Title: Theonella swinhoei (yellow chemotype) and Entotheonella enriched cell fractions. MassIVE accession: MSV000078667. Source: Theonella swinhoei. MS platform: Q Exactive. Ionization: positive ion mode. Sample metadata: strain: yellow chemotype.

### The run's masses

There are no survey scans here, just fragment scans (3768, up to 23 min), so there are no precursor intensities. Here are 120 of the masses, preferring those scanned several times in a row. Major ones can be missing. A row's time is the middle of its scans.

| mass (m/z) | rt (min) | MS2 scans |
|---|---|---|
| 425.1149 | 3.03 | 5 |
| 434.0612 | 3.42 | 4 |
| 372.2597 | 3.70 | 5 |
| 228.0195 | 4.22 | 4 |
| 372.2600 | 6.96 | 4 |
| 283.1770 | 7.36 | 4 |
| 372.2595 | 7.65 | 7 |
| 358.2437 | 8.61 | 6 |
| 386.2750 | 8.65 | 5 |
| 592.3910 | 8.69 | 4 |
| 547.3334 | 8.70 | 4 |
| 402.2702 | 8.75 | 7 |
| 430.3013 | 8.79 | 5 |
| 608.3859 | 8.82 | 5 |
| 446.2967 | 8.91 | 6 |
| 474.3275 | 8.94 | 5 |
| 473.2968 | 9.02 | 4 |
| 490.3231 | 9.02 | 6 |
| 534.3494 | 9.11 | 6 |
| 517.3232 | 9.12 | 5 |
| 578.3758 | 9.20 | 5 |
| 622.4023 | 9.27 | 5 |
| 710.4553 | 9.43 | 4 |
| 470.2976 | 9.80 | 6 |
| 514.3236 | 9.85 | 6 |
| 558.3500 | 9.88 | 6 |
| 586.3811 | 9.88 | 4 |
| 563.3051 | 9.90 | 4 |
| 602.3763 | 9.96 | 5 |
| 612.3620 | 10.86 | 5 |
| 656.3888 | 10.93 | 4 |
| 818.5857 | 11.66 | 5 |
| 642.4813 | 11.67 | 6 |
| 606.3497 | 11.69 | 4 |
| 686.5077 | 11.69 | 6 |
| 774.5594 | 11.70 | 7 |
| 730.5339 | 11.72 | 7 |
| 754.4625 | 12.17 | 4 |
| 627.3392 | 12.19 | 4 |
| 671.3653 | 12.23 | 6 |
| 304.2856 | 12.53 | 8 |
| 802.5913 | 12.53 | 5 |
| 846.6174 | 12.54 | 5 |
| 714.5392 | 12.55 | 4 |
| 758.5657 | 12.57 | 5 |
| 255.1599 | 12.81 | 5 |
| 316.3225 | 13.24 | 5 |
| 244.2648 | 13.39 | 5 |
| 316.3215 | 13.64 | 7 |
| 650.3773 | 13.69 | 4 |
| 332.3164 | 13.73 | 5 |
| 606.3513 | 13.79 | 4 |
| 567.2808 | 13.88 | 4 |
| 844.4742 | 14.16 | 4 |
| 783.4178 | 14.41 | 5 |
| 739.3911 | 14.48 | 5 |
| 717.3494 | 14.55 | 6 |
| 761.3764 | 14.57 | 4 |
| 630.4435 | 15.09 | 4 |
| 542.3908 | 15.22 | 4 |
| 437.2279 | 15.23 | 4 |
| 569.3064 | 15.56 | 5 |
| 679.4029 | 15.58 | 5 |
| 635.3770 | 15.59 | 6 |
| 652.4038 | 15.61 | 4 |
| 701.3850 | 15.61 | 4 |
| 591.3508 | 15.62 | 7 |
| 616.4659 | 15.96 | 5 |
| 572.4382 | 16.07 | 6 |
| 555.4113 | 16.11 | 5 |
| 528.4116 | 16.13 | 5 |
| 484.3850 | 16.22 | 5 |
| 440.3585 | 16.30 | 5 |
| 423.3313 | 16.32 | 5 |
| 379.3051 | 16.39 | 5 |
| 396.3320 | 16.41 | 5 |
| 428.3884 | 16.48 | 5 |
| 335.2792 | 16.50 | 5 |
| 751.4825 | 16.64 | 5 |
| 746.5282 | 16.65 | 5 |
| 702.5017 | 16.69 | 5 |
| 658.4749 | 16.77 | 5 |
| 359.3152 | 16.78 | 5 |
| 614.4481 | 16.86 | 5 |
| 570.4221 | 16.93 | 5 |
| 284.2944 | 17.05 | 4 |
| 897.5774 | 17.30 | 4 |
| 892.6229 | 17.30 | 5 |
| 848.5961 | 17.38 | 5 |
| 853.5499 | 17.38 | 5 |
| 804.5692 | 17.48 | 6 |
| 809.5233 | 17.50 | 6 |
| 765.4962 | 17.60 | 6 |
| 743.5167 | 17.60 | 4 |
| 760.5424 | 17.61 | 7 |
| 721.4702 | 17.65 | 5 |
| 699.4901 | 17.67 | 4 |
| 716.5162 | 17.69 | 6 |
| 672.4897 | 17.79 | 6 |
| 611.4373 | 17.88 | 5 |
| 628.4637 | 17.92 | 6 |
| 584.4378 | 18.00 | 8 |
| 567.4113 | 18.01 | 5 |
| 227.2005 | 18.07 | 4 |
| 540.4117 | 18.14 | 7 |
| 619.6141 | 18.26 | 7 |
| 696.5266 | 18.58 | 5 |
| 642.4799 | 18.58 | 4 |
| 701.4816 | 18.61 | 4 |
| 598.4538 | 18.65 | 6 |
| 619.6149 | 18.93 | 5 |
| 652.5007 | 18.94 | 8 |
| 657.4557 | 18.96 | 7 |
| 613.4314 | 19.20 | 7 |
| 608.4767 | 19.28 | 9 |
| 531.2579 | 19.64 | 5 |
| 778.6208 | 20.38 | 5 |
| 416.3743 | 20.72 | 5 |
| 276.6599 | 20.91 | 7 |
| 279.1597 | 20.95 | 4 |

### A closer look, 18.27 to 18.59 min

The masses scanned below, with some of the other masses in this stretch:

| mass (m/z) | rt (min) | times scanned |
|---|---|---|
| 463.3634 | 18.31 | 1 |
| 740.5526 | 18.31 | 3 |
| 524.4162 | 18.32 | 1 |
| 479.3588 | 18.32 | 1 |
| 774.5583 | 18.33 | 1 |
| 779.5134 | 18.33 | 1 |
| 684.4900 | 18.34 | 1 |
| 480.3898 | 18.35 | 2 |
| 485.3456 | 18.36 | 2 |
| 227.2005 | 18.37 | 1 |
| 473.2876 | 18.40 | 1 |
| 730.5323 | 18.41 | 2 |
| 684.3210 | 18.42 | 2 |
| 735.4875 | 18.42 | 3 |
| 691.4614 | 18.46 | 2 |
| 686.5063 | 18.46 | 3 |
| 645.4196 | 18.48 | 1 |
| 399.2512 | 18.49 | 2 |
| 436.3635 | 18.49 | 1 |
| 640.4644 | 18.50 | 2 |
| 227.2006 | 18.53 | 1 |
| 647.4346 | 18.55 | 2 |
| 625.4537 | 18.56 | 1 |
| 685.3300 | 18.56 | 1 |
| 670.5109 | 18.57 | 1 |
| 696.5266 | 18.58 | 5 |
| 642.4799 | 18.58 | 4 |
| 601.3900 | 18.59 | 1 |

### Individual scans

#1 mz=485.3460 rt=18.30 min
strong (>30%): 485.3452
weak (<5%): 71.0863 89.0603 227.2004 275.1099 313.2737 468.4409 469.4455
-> Ion C25H50NaO7+, likely [M+Na]+ of C25H50O7; structure open. This ion alone may not settle the call. Confidence 0.89.
Peaks: m/z 71.0863 C5H11+ | m/z 227.2004 C14H27O2+ | m/z 275.1099 C10H20NaO7+ | m/z 313.2737 C19H37O3+ | m/z 485.3452 C25H50NaO7+ precursor

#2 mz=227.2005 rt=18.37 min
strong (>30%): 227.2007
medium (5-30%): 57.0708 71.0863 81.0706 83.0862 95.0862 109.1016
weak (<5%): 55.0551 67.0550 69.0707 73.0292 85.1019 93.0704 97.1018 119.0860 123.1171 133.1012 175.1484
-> Ion formula C14H27O2+; adduct and structure open. Confidence 1.00. Class: Fatty Acyls. Possibly formed in the source.
Peaks: m/z 55.0551 C4H7+ | m/z 57.0708 C4H9+ | m/z 67.0550 C5H7+ | m/z 69.0707 C5H9+ | m/z 71.0863 C5H11+ | m/z 73.0292 C3H5O2+ | m/z 81.0706 C6H9+ | m/z 83.0862 C6H11+ | m/z 85.1019 C6H13+ | m/z 93.0704 C7H9+ | m/z 95.0862 C7H11+ | m/z 97.1018 C7H13+ | m/z 109.1016 C8H13+ | m/z 119.0860 C9H11+ | m/z 123.1171 C9H15+ | m/z 175.1484 C13H19+ | m/z 227.2007 C14H27O2+ precursor

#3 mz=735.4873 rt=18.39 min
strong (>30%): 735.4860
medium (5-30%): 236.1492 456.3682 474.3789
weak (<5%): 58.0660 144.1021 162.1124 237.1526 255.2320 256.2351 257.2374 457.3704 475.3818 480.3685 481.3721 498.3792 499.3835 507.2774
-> Ion formula C36H72NaO13+; adduct and structure open. This ion alone may not settle the call.

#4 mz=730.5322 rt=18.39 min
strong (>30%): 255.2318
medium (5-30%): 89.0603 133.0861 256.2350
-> [M+NH4]+ of C36H72O13; probably CCCCCCCCCCCCCC(=O)OCCOCCOCCOCCOCCOCCOCCOCCOCCOCCOCCO or a near isomer. Confidence 0.74. Class: Fatty Acyls.
Peaks: m/z 89.0603 C4H9O2+ | m/z 255.2318 C16H31O2+

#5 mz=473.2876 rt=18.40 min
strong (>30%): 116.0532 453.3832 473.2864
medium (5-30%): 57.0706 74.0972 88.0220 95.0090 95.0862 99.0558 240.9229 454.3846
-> Low-mass fragments fit 99.0558 C4H7N2O+, 95.0862 C7H11+, 74.0972 C4H12N+, 57.0706 C4H9+.

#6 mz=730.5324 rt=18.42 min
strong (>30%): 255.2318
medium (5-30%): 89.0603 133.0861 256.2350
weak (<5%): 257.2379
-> [M+NH4]+ of C36H72O13; probably CCCCCCCCCCCCCC(=O)OCCOCCOCCOCCOCCOCCOCCOCCOCCOCCOCCO or a near isomer. Confidence 0.74. Class: Fatty Acyls.
Peaks: m/z 89.0603 C4H9O2+ | m/z 255.2318 C16H31O2+

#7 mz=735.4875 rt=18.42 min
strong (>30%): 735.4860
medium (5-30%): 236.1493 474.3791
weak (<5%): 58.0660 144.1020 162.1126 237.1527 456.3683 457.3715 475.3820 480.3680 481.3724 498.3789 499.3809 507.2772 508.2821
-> Appears at about the same time as scan 4, and the two masses fit one molecule, C36H72O13, as [M+NH4]+ there and [M+Na]+ here. That would make the ion C36H72NaO13+.

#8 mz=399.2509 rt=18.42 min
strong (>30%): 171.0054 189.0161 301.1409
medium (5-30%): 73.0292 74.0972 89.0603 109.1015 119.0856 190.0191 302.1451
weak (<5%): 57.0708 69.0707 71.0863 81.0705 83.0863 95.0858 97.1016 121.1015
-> Ion C23H36NaO4+, likely [M+Na]+ of C23H36O4; structure open. Confidence 0.91. Class: Benzene and substituted derivatives.
Peaks: m/z 57.0708 C4H9+ | m/z 69.0707 C5H9+ | m/z 71.0863 C5H11+ | m/z 73.0292 C3H5O2+ | m/z 81.0705 C6H9+ | m/z 83.0863 C6H11+ | m/z 95.0858 C7H11+ | m/z 109.1015 C8H13+ | m/z 119.0856 C9H11+ | m/z 121.1015 C9H13+ | m/z 189.0161 C8H6NaO4+ | m/z 301.1409 C16H22NaO4+ loss of C7H14
Ranked candidates for C23H36O4 [M+Na]+: 2-O-heptan-2-yl 1-O-octyl benzene-1,2-dicarboxylate, CCCCCCCCOC(=O)c1ccccc1C(=O)OC(C)CCCCC 6% | CCCCCCCCOC(=O)c1ccccc1C(=O)OC(C(C)C)C(C)C 6% | 2-O-heptan-4-yl 1-O-octyl benzene-1,2-dicarboxylate, CCCCCCCCOC(=O)c1ccccc1C(=O)OC(CCC)CCC 5% | 1-O-heptyl 2-O-octyl benzene-1,2-dicarboxylate, CCCCCCCCOC(=O)c1ccccc1C(=O)OCCCCCCC (in silico) 4% | CCCCCCCCOC(=O)c1ccccc1C(=O)OC(C)CCC(C)C 3% | something else 76%

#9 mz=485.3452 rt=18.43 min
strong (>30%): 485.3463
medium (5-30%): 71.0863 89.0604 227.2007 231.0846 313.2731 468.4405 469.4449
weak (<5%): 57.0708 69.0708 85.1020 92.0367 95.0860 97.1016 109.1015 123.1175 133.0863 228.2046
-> Ion C25H50NaO7+, likely [M+Na]+ of C25H50O7; structure open. This ion alone may not settle the call. Confidence 0.89.
Peaks: m/z 57.0708 C4H9+ | m/z 69.0708 C5H9+ | m/z 71.0863 C5H11+ | m/z 85.1020 C6H13+ | m/z 95.0860 C7H11+ | m/z 97.1016 C7H13+ | m/z 109.1015 C8H13+ | m/z 123.1175 C9H15+ | m/z 227.2007 C14H27O2+ | m/z 231.0846 C8H16NaO6+ | m/z 485.3463 C25H50NaO7+ precursor

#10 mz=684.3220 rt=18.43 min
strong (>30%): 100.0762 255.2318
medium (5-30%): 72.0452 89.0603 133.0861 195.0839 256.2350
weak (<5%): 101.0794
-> Tentative formulas, best first: C33H50NO14+ 0.36. Low-mass fragments fit 100.0762 C5H10NO+, 89.0603 C4H9O2+, 72.0452 C3H6NO+. Often a marker: 89.0603 (polyethylene glycol unit); isomers are possible.

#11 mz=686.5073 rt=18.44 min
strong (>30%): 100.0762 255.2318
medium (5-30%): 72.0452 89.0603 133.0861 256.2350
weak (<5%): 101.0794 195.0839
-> Ion formula C34H72NO12+; adduct and structure open. Confidence 0.99. Class: Fatty Acyls.
Peaks: m/z 89.0603 C4H9O2+ | m/z 255.2318 C16H31O2+

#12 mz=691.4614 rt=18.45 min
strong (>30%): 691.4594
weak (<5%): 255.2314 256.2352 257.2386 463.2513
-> Ion formula C34H68NaO12+; adduct and structure open. This ion alone may not settle the call.

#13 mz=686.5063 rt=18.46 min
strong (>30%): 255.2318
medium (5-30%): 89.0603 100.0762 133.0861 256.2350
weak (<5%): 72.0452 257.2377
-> [M+NH4]+ of C34H68O12; a weak lead is CCCCCCCCCCCCCC(=O)OCCOCCOCCOCCOCCOCCOCCOCCOCCOCCO or something close to it. Confidence 0.63. Class: Fatty Acyls.
Peaks: m/z 89.0603 C4H9O2+ | m/z 255.2318 C16H31O2+

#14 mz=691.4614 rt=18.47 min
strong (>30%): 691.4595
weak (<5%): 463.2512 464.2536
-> Elutes with scan 13, and the two masses fit one molecule, C34H68O12, as [M+NH4]+ there and [M+Na]+ here. [M+Na]+ of C34H68O12; a weak lead is CCCCCCCCCCCCCC(=O)OCCOCCOCCOCCOCCOCCOCCOCCOCCOCCO or something close to it. Confidence 0.57. Class: Fatty Acyls. This ion alone may not settle the call.
Peaks: m/z 463.2512 C20H40NaO10+ | m/z 691.4595 C34H68NaO12+ precursor

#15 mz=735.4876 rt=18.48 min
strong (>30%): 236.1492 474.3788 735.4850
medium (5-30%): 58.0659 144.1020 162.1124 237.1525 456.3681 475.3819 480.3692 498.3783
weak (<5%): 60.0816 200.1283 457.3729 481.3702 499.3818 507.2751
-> Appears at about the same time as scan 4, and together they fit one molecule, C36H72O13, as [M+NH4]+ there and [M+Na]+ here. So this ion is probably C36H72NaO13+.

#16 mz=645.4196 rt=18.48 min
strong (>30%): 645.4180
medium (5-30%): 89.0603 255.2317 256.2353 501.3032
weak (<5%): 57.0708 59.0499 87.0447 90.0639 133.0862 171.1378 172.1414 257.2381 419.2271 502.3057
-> Ion C32H62NaO11+, likely [M+Na]+ of C32H62O11; structure open. Confidence 0.88. Class: Fatty Acyls.
Peaks: m/z 89.0603 C4H9O2+ | m/z 171.1378 C10H19O2+ | m/z 255.2317 C16H31O2+ | m/z 501.3032 C24H46NaO9+ | m/z 645.4180 C32H62NaO11+ precursor
Ranked candidates for C32H62O11 [M+Na]+: CCCCCCCC(=O)OCCOCCOCCOCCOCCOCCOCCOCCOC(=O)CCCCCCC 30% | CCCCC(CC)C(=O)OCCOCCOCCOCCOCCOCCOCCOCCOC(=O)C(CC)CCCC 25% | CCCCCCCC(=O)OCCOCCOCCOCCOCCOCCOCCOCCOC(=O)C(CC)CCCC 7% | something else 38%

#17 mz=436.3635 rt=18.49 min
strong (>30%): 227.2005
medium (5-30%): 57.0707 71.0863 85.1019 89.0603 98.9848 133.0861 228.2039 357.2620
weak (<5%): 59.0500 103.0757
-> Tentative formulas, best first: C23H50NO6+ 0.78. The first would be C23H46O6 as [M+NH4]+. If C23H50NO6+: peaks explained: 227.2005 C14H27O2+, 85.1019 C6H13+, 71.0863 C5H11+, 59.0500 C3H7O+, 57.0707 C4H9+.

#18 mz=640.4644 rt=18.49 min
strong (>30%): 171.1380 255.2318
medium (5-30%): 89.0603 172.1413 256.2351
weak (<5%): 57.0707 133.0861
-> Comes out with scan 16, and the two masses fit one molecule, C32H62O11, as [M+Na]+ there and [M+NH4]+ here. [M+NH4]+ of C32H62O11; a weak lead is CCCCCCCCC(=O)OCCOCCOCCOCCOCCOCCOCCOCCOC(=O)CCCCCC or something close to it. Confidence 0.51. Class: Fatty Acyls.
Peaks: m/z 89.0603 C4H9O2+ | m/z 171.1380 C10H19O2+ | m/z 255.2318 C16H31O2+

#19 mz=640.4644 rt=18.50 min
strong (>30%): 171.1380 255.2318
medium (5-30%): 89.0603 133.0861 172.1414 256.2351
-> Appears at about the same time as scan 16, and together they fit one molecule, C32H62O11, as [M+Na]+ there and [M+NH4]+ here. [M+NH4]+ of C32H62O11; a weak lead is CCCCCCCCC(=O)OCCOCCOCCOCCOCCOCCOCCOCCOC(=O)CCCCCC or something close to it. Confidence 0.51. Class: Fatty Acyls.
Peaks: m/z 89.0603 C4H9O2+ | m/z 171.1380 C10H19O2+ | m/z 255.2318 C16H31O2+

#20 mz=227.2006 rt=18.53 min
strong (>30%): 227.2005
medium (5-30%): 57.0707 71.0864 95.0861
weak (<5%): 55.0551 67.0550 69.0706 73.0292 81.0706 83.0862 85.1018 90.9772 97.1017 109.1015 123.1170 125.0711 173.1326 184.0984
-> Ion formula C14H27O2+; adduct and structure open. Confidence 1.00. Class: Fatty Acyls.
Peaks: m/z 55.0551 C4H7+ | m/z 57.0707 C4H9+ | m/z 67.0550 C5H7+ | m/z 69.0706 C5H9+ | m/z 71.0864 C5H11+ | m/z 73.0292 C3H5O2+ | m/z 81.0706 C6H9+ | m/z 83.0862 C6H11+ | m/z 85.1018 C6H13+ | m/z 95.0861 C7H11+ | m/z 97.1017 C7H13+ | m/z 109.1015 C8H13+ | m/z 123.1170 C9H15+ | m/z 227.2005 C14H27O2+ precursor

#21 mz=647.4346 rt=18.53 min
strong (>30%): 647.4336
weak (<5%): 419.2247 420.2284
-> Tentative composition C32H64NaO11+. Confidence 0.54.
Peaks: m/z 419.2247 C18H36NaO9+ | m/z 647.4336 C32H64NaO11+ precursor

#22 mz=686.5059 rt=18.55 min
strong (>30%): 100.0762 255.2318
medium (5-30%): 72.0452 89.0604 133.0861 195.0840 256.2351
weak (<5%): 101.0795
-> Ion formula C34H72NO12+; adduct and structure open. Confidence 0.99. Class: Fatty Acyls.
Peaks: m/z 89.0604 C4H9O2+ | m/z 255.2318 C16H31O2+

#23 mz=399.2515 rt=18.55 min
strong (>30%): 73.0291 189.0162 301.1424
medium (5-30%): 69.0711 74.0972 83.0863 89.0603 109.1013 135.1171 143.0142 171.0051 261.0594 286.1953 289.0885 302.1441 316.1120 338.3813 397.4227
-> Ion C23H36NaO4+, likely [M+Na]+ of C23H36O4; structure open. Confidence 0.86. Class: Benzene and substituted derivatives.
Peaks: m/z 69.0711 C5H9+ | m/z 73.0291 C3H5O2+ | m/z 83.0863 C6H11+ | m/z 109.1013 C8H13+ | m/z 135.1171 C10H15+ | m/z 189.0162 C8H6NaO4+ | m/z 301.1424 C16H22NaO4+ loss of C7H14
Ranked candidates for C23H36O4 [M+Na]+: 2-O-heptan-2-yl 1-O-octyl benzene-1,2-dicarboxylate, CCCCCCCCOC(=O)c1ccccc1C(=O)OC(C)CCCCC 6% | CCCCCCCCOC(=O)c1ccccc1C(=O)OC(C(C)C)C(C)C 6% | 2-O-heptan-4-yl 1-O-octyl benzene-1,2-dicarboxylate, CCCCCCCCOC(=O)c1ccccc1C(=O)OC(CCC)CCC 5% | 1-O-heptyl 2-O-octyl benzene-1,2-dicarboxylate, CCCCCCCCOC(=O)c1ccccc1C(=O)OCCCCCCC (in silico) 4% | CCCCCCCCOC(=O)c1ccccc1C(=O)OC(C)CCC(C)C 3% | something else 76%

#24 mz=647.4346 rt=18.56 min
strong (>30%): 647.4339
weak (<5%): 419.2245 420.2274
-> Tentative composition C32H64NaO11+. Confidence 0.54.
Peaks: m/z 419.2245 C18H36NaO9+ | m/z 647.4339 C32H64NaO11+ precursor

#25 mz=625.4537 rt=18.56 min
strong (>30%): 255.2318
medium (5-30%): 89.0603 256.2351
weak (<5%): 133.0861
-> [M+H]+ of C32H64O11; probably CCCCCCCCCCCCCC(=O)OCCOCCOCCOCCOCCOCCOCCOCCOCCO or a near isomer. Confidence 0.72.
Peaks: m/z 89.0603 C4H9O2+ | m/z 255.2318 C16H31O2+

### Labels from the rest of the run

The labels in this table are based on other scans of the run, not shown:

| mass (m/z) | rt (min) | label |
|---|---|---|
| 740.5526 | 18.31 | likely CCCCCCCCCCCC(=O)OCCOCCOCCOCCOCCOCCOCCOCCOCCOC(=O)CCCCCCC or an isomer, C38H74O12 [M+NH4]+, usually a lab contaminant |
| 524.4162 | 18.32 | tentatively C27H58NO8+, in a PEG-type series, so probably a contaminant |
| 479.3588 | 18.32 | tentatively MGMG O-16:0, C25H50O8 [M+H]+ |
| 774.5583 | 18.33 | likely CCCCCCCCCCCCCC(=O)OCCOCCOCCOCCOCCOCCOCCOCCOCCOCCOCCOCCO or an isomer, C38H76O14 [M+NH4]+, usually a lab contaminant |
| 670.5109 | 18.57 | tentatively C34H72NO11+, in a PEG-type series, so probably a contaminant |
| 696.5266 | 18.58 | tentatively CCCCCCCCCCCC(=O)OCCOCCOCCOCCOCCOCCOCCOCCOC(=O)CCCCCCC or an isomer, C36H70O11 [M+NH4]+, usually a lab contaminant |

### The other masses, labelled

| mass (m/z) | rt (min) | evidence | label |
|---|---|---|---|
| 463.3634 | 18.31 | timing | probably [M+H]+ of the molecule that gives 485.3456 (C25H50O7) |
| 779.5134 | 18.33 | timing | probably [M+Na]+ of the molecule that gives 774.5583 (C38H76O14), usually a lab contaminant |
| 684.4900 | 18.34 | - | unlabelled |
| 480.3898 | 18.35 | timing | probably [M+NH4]+ of the molecule that gives 485.3456 (C25H50O7) |
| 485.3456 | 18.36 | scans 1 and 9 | probably C25H50O7 [M+Na]+ |
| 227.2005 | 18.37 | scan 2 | C14H27O2+ |
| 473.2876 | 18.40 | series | probably a PEG-type polymer or detergent, in a series 44.026 Da apart in neutral mass |
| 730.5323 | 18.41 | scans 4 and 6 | likely CCCCCCCCCCCCCC(=O)OCCOCCOCCOCCOCCOCCOCCOCCOCCOCCOCCO or an isomer, C36H72O13 [M+NH4]+, usually a lab contaminant |
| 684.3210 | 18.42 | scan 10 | unlabelled |
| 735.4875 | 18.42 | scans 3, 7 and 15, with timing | probably [M+Na]+ of the molecule that gives 730.5323 (C36H72O13), usually a lab contaminant |
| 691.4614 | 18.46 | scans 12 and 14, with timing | probably [M+Na]+ of the molecule that gives 686.5063 (C34H68O12), usually a lab contaminant |
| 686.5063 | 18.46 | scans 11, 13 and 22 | tentatively CCCCCCCCCCCCCC(=O)OCCOCCOCCOCCOCCOCCOCCOCCOCCOCCO or an isomer, C34H68O12 [M+NH4]+, usually a lab contaminant |
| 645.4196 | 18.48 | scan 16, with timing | probably [M+Na]+ of the molecule that gives 640.4644 (C32H62O11), usually a lab contaminant |
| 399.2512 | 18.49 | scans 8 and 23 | probably C23H36O4 [M+Na]+ |
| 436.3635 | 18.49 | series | probably a PEG-type polymer or detergent, in a series 44.026 Da apart in neutral mass |
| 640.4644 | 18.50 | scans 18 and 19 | tentatively CCCCCCCCC(=O)OCCOCCOCCOCCOCCOCCOCCOCCOC(=O)CCCCCC or an isomer, C32H62O11 [M+NH4]+, usually a lab contaminant |
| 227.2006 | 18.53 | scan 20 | C14H27O2+ |
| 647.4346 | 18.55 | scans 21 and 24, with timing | probably [M+Na]+ of the molecule that gives 625.4537 (C32H64O11), usually a lab contaminant |
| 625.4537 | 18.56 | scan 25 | likely CCCCCCCCCCCCCC(=O)OCCOCCOCCOCCOCCOCCOCCOCCOCCO or an isomer, C32H64O11 [M+H]+, usually a lab contaminant |
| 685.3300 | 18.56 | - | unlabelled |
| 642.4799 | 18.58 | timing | probably [M+NH4]+ of the molecule that gives 625.4537 (C32H64O11), usually a lab contaminant |
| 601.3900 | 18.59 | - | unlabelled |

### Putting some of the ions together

- At 18.33 min, 2 masses probably come from one molecule, likely CCCCCCCCCCCCCC(=O)OCCOCCOCCOCCOCCOCCOCCOCCOCCOCCOCCOCCO or an isomer (C38H76O14), usually a lab contaminant: 774.5583 [M+NH4]+ and 779.5134 [M+Na]+.
- At 18.36 min, 3 masses probably come from one molecule, C25H50O7: 485.3456 [M+Na]+, 463.3634 [M+H]+ and 480.3898 [M+NH4]+.
- At 18.41 min, 2 masses probably come from one molecule, likely CCCCCCCCCCCCCC(=O)OCCOCCOCCOCCOCCOCCOCCOCCOCCOCCOCCO or an isomer (C36H72O13), usually a lab contaminant: 730.5323 [M+NH4]+ and 735.4875 [M+Na]+.
- At 18.46 min, 2 masses probably come from one molecule, tentatively CCCCCCCCCCCCCC(=O)OCCOCCOCCOCCOCCOCCOCCOCCOCCOCCO or an isomer (C34H68O12), usually a lab contaminant: 686.5063 [M+NH4]+ and 691.4614 [M+Na]+.
- At 18.50 min, 2 masses probably come from one molecule, tentatively CCCCCCCCC(=O)OCCOCCOCCOCCOCCOCCOCCOCCOC(=O)CCCCCC or an isomer (C32H62O11), usually a lab contaminant: 640.4644 [M+NH4]+ and 645.4196 [M+Na]+.
- At 18.56 min, 3 masses probably come from one molecule, likely CCCCCCCCCCCCCC(=O)OCCOCCOCCOCCOCCOCCOCCOCCOCCO or an isomer (C32H64O11), usually a lab contaminant: 625.4537 [M+H]+, 647.4346 [M+Na]+ and 642.4799 [M+NH4]+.